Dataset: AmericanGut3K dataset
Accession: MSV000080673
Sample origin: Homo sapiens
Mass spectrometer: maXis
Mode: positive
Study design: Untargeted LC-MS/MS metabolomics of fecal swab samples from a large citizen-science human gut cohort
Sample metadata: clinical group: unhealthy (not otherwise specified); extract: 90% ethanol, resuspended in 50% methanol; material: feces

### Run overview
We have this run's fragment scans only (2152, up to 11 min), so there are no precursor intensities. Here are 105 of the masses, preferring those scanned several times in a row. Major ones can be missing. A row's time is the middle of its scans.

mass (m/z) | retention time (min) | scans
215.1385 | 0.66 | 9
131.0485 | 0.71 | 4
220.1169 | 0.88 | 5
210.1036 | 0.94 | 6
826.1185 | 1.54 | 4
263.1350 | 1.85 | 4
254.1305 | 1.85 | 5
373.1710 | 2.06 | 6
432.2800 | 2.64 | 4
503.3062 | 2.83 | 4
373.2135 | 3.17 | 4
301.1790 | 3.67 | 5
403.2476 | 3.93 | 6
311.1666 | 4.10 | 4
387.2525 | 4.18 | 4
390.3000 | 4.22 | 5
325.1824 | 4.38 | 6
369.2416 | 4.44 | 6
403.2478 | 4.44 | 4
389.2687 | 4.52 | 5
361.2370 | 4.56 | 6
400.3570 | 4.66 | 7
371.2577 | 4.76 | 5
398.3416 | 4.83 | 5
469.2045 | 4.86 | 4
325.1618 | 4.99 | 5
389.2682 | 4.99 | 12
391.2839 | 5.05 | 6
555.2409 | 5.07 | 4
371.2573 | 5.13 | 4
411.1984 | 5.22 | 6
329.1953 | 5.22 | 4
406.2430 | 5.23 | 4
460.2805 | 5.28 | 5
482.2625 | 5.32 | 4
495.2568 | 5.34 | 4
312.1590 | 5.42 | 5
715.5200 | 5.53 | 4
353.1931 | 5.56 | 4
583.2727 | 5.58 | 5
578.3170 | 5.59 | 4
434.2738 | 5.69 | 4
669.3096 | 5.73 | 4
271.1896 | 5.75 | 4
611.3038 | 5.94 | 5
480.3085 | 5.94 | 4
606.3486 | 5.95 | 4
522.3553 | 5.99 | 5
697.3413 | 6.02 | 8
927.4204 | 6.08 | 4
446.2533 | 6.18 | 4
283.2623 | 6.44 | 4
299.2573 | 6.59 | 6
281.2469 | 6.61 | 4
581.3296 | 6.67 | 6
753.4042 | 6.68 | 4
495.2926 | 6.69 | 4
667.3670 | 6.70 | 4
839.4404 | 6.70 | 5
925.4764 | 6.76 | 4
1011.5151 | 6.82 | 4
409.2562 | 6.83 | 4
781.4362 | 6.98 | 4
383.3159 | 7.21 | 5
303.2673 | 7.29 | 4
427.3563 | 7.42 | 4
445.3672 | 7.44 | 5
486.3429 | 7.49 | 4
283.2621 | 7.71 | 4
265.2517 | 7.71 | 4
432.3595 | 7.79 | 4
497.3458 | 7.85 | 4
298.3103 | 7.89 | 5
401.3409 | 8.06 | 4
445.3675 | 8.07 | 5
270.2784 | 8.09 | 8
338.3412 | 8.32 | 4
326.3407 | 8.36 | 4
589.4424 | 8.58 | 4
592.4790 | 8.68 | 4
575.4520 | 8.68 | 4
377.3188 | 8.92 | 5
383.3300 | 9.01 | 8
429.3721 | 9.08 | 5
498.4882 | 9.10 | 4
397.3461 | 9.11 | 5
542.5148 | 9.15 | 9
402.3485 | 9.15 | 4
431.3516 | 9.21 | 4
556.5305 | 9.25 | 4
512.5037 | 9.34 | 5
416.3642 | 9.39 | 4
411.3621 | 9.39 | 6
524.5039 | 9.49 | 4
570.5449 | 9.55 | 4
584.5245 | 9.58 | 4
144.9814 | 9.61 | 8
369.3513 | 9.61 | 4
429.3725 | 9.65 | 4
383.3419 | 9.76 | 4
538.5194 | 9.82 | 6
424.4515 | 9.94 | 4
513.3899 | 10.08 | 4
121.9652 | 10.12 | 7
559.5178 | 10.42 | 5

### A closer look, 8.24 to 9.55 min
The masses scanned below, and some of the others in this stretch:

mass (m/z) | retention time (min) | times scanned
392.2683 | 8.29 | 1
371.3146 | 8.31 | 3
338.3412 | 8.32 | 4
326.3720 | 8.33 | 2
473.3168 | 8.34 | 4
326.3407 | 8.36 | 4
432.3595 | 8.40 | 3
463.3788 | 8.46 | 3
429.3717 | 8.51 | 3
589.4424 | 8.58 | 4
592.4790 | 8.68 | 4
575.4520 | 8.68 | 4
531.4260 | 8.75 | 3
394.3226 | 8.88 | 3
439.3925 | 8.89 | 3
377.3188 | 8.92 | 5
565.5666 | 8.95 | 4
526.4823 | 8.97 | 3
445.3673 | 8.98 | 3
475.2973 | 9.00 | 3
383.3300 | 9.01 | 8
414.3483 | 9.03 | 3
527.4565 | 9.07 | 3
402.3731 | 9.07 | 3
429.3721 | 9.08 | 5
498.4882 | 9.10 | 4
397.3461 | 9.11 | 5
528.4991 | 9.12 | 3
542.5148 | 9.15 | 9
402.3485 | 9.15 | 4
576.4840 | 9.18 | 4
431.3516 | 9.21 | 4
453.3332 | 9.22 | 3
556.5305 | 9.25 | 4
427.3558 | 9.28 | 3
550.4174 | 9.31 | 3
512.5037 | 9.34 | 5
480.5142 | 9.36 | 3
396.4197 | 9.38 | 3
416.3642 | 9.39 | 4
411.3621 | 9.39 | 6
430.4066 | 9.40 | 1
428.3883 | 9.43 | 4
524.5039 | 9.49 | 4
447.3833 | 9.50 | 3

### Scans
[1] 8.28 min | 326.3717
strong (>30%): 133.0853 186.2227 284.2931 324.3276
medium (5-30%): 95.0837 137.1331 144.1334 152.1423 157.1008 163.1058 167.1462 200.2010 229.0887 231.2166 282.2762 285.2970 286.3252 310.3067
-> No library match. No formula scored well.

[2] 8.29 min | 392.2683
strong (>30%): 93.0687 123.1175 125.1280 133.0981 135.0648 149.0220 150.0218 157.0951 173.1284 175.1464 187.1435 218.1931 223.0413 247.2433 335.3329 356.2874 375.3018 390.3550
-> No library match. No formula scored well. Low-mass fragments fit 93.0687 C7H9+.

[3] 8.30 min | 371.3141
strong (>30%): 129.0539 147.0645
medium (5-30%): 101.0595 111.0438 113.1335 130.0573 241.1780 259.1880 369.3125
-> [M+H]+ of C22H42O4. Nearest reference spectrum Di(2-ethylhexyl) adipate, C(C)CCC(CC)COC(=O)CCCCC(=O)OCC(CC)CCCC; the fit is partial, so an isomer is as likely.
Peak assignments: m/z 259.1880 C14H27O4+; m/z 241.1780 C14H25O3+; m/z 147.0645 C6H11O4+; m/z 129.0539 C6H9O3+; m/z 111.0438 C6H7O2+; m/z 101.0595 C5H9O2+

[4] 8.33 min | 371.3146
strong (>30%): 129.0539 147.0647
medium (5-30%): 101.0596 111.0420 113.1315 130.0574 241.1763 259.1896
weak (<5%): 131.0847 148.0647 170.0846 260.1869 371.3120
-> Formula C22H42O4, ion [M+H]+. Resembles Di(2-ethylhexyl) adipate (C(CCC)C(CC)COC(=O)CCCCC(=O)OCC(CC)CCCC) but not peak for peak; possibly an isomer.
Peak assignments: m/z 371.3120 precursor; m/z 259.1896 C14H27O4+; m/z 147.0647 C6H11O4+; m/z 129.0539 C6H9O3+; m/z 101.0596 C5H9O2+

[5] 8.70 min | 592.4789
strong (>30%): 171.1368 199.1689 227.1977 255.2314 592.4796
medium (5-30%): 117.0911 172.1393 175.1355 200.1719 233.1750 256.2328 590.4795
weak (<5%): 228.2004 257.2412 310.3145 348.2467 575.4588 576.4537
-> Ion C32H66NO8+, likely [M+NH4]+ of C32H62O8; structure open. Estimated probability 0.91.
Peak assignments: m/z 592.4796 precursor; m/z 255.2314 C16H31O2+; m/z 233.1750 C12H25O4+; m/z 199.1689 C12H23O2+; m/z 171.1368 C10H19O2+; m/z 117.0911 C6H13O2+
Ranked candidates for C32H62O8 [M+NH4]+: 0.20 CCCCCCCCCCCCCC(=O)OCCOCCOCCOCCOCCOC(=O)CCCCCCC (in silico); 0.04 CCCCCCCCCCCC(=O)OCCOCCOCCOCCOCCOC(=O)CCCCCCCCC; 0.76 none of these

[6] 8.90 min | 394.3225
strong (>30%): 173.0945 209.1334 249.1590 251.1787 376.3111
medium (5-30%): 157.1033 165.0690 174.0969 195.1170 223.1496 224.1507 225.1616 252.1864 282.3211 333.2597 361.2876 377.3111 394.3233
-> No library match. No formula scored well. Losses from the precursor: H2O to 376.3111.

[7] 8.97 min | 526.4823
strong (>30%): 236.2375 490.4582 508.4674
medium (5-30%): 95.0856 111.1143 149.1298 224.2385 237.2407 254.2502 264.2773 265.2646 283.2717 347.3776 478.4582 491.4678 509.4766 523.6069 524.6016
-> Ion formula C32H64NO4+; adduct and structure open. Estimated probability 1.00.
Peak assignments: m/z 508.4674 C32H62NO3+ (H2O lost); m/z 490.4582 C32H60NO2+ (2 H2O lost); m/z 478.4582 C31H60NO2+ (CH4O2 lost); m/z 236.2375 C16H30N+; m/z 95.0856 C7H11+

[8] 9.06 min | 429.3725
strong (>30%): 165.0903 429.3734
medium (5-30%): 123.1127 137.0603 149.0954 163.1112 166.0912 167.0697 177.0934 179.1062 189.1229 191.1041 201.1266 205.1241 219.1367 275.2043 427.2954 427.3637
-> Ion formula C29H49O2+; adduct and structure open. Estimated probability 0.97.
Peak assignments: m/z 429.3734 precursor; m/z 219.1367 C14H19O2+; m/z 201.1266 C14H17O+; m/z 179.1062 C11H15O2+; m/z 165.0903 C10H13O2+; m/z 163.1112 C11H15O+; m/z 149.0954 C10H13O+

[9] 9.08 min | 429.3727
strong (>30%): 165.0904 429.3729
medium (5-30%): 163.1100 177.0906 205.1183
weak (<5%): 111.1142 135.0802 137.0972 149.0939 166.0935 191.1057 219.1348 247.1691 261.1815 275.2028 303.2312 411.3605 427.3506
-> Ion formula C29H49O2+; adduct and structure open. Estimated probability 0.99.
Peak assignments: m/z 429.3729 precursor; m/z 411.3605 C29H47O+ (H2O lost); m/z 303.2312 C20H31O2+; m/z 247.1691 C16H23O2+; m/z 191.1057 C12H15O2+; m/z 177.0906 C11H13O2+; m/z 165.0904 C10H13O2+; m/z 163.1100 C11H15O+; m/z 135.0802 C9H11O+
Ranked candidates: 0.12 Cc1c(C)c2c(c(C)c1O)C=CC(C)(CCCC(C)CCCC(C)CCCC(C)C)O2 as [M+H]+; 0.09 Tocopherylquinone, CC1=C(C)C(=O)C(CCC(C)(O)CCCC(C)CCCC(C)CCCC(C)C)=C(C)C1=O as [M+H-H2O]+; 0.04 Cc1c(C)c2c(c(C)c1O)CCC(C)(CCCC(C)CCCC(C)CCCC(C)(C)O)O2 as [M+H-H2O]+; 0.03 13-hydroxy-alpha-tocopherol, Cc1c(C)c2c(c(C)c1O)CCC(C)(CCCC(C)CCCC(C)CCCC(C)CO)O2 as [M+H-H2O]+; 0.72 none of these

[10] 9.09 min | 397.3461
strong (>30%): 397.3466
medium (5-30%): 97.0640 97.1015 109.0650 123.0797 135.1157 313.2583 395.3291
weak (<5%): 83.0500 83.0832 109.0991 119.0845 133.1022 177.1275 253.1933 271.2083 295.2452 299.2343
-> Ion C28H45O+, likely [M+H]+ of C28H44O; structure open. Estimated probability 0.98.
Peak assignments: m/z 397.3466 precursor; m/z 299.2343 C21H31O+ (C7H14 lost); m/z 253.1933 C19H25+; m/z 177.1275 C12H17O+; m/z 135.1157 C10H15+; m/z 123.0797 C8H11O+; m/z 119.0845 C9H11+; m/z 109.0650 C7H9O+; m/z 97.1015 C7H13+; m/z 97.0640 C6H9O+
Ranked candidates for C28H44O [M+H]+: 0.48 CC(C)C(C)C=CC(C)C1CCC2C3CCC4=CC(=O)CCC4(C)C3CCC12C; 0.09 CCC(C=CCC1CCC2C3CCC4=CC(=O)CCC4(C)C3CCC12C)C(C)C; 0.05 CC1=CC2=CC(=O)CCC2(C)C2CCC3(C)C(C(C)CCCC(C)C)CCC3C12; 0.04 C=CC(C)CCCC(C)C1CCC2C3CCC4=CC(=O)CCC4(C)C3CCC12C; 0.34 none of these

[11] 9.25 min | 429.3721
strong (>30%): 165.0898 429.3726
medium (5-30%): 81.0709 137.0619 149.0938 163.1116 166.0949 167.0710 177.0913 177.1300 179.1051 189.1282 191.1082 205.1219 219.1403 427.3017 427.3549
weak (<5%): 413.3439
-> Ion formula C29H49O2+; adduct and structure open. Estimated probability 0.99.
Peak assignments: m/z 429.3726 precursor; m/z 205.1219 C13H17O2+; m/z 179.1051 C11H15O2+; m/z 165.0898 C10H13O2+; m/z 163.1116 C11H15O+

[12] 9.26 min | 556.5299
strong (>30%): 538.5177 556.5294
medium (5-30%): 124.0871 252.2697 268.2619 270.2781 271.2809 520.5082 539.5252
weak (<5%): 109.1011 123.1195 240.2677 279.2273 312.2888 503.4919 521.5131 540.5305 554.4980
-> Ion C34H70NO4+, likely [M+H]+ of C34H69NO4; structure open. Estimated probability 0.96. Class: Sphingolipids.
Peak assignments: m/z 556.5294 precursor; m/z 538.5177 C34H68NO3+ (H2O lost); m/z 520.5082 C34H66NO2+ (2 H2O lost); m/z 312.2888 C19H38NO2+; m/z 270.2781 C17H36NO+; m/z 268.2619 C17H34NO+; m/z 240.2677 C16H34N+; m/z 109.1011 C8H13+

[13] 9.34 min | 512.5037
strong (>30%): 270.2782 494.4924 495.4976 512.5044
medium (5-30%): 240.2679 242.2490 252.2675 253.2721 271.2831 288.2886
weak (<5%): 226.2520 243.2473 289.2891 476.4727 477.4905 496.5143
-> Ion C32H66NO3+, likely [M+H]+ of C32H65NO3; structure open. Estimated probability 0.99.
Peak assignments: m/z 512.5044 precursor; m/z 494.4924 C32H64NO2+ (H2O lost); m/z 288.2886 C17H38NO2+; m/z 270.2782 C17H36NO+; m/z 252.2675 C17H34N+; m/z 240.2679 C16H34N+

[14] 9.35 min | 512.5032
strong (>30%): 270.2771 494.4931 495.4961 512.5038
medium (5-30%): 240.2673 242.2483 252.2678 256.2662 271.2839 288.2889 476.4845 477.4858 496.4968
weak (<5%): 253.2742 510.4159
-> Ion C32H66NO3+, likely [M+H]+ of C32H65NO3; structure open. Estimated probability 1.00. Class: Sphingolipids.
Peak assignments: m/z 512.5038 precursor; m/z 494.4931 C32H64NO2+ (H2O lost); m/z 288.2889 C17H38NO2+; m/z 270.2771 C17H36NO+; m/z 252.2678 C17H34N+; m/z 240.2673 C16H34N+

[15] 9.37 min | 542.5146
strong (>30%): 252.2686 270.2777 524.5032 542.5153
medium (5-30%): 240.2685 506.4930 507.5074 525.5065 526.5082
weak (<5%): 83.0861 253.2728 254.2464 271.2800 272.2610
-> Ion C33H68NO4+, likely [M+H]+ of C33H67NO4; structure open. Estimated probability 0.98.
Peak assignments: m/z 542.5153 precursor; m/z 524.5032 C33H66NO3+ (H2O lost); m/z 506.4930 C33H64NO2+ (2 H2O lost); m/z 270.2777 C17H36NO+; m/z 254.2464 C16H32NO+; m/z 252.2686 C17H34N+; m/z 240.2685 C16H34N+

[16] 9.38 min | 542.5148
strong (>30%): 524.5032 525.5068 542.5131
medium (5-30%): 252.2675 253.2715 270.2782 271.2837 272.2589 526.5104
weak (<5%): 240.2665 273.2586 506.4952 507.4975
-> Ion C33H68NO4+, likely [M+H]+ of C33H67NO4; structure open. Estimated probability 1.00. Class: Sphingolipids.
Peak assignments: m/z 542.5131 precursor; m/z 524.5032 C33H66NO3+ (H2O lost); m/z 270.2782 C17H36NO+; m/z 252.2675 C17H34N+; m/z 240.2665 C16H34N+

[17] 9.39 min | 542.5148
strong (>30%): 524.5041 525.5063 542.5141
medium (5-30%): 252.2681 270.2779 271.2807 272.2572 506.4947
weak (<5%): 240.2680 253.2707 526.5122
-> Ion C33H68NO4+, likely [M+H]+ of C33H67NO4; structure open. Estimated probability 1.00. Class: Sphingolipids.
Peak assignments: m/z 542.5141 precursor; m/z 524.5041 C33H66NO3+ (H2O lost); m/z 272.2572 C16H34NO2+; m/z 270.2779 C17H36NO+; m/z 252.2681 C17H34N+; m/z 240.2680 C16H34N+

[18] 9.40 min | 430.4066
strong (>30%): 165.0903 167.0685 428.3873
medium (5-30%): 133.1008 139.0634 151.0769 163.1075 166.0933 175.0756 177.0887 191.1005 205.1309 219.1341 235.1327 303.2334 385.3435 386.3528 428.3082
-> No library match. No formula scored well. Low-mass fragments fit 133.1008 C10H13+.

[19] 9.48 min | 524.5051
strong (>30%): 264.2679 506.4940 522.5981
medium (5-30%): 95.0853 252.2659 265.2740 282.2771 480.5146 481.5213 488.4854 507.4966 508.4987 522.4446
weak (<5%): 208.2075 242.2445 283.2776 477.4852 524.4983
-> Lipid: Cer 18:1;O2/15:0 (C33H65NO3, [M+H]+).
Peak assignments: m/z 524.4983 precursor; m/z 282.2771 C18H36NO+; m/z 264.2679 C18H34N+; m/z 252.2659 C17H34N+; m/z 95.0853 C7H11+

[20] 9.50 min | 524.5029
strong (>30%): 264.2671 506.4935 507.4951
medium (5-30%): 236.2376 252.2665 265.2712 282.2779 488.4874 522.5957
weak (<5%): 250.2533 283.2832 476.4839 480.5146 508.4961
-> Level 3: Cer 18:1;O2/15:0 | C33H65NO3 | [M+H]+.
Peak assignments: m/z 506.4935 C33H64NO2+ (H2O lost); m/z 282.2779 C18H36NO+; m/z 264.2671 C18H34N+; m/z 252.2665 C17H34N+

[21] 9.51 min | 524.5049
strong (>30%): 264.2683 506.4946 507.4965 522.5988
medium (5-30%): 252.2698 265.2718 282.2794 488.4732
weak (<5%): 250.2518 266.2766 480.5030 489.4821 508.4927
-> [M+H]+ of Cer 18:1;O2/15:0, C33H65NO3 (rule-based lipid annotation).
Peak assignments: m/z 282.2794 C18H36NO+; m/z 264.2683 C18H34N+; m/z 250.2518 C17H32N+

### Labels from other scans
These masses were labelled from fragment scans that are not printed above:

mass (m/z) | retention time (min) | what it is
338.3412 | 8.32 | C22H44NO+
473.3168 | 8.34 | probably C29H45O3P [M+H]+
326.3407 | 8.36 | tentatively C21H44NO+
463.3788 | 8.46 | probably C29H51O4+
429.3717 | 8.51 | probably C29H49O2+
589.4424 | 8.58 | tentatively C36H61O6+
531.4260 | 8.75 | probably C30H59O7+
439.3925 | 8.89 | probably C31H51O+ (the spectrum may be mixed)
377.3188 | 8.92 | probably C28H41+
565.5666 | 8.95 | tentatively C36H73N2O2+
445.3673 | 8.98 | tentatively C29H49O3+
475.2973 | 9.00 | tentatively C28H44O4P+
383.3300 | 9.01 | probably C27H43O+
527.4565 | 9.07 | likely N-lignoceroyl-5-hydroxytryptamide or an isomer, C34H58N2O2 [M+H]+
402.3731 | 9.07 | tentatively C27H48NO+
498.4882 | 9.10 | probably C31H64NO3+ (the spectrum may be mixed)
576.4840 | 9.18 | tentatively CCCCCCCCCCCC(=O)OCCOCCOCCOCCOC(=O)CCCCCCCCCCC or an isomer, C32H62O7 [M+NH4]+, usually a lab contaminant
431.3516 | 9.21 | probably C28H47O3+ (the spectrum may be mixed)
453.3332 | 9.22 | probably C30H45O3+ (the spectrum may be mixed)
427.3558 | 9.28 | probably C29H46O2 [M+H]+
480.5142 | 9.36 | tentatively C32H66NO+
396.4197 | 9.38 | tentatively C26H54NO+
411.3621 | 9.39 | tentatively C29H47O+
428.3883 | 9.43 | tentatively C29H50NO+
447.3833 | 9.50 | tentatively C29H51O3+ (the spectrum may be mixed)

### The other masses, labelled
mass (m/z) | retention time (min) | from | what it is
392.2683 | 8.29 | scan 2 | not assigned
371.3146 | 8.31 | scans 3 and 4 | tentatively Di(2-ethylhexyl) adipate or an isomer, C22H42O4 [M+H]+, usually a lab contaminant
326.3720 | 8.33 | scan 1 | not assigned
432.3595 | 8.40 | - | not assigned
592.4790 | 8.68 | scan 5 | probably C32H62O8 [M+NH4]+
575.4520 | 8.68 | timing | probably [M+H]+ of the molecule that gives 592.4790 (C32H62O8)
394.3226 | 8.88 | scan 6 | not assigned
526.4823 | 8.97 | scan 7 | C32H64NO4+
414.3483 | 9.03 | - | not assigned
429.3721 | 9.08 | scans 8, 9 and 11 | C29H49O2+
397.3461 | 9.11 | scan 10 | probably C28H44O [M+H]+
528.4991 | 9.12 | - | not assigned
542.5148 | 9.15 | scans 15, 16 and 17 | probably C33H67NO4 [M+H]+
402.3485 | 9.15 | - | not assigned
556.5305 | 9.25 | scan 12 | probably C34H69NO4 [M+H]+
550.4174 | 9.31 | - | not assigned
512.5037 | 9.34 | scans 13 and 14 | probably C32H65NO3 [M+H]+
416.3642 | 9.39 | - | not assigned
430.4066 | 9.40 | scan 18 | not assigned
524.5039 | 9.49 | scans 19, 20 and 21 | Cer 18:1;O2/15:0, C33H65NO3 [M+H]+

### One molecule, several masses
- At 8.68 min, 2 masses probably come from one molecule, C32H62O8: 592.4790 [M+NH4]+ and 575.4520 [M+H]+.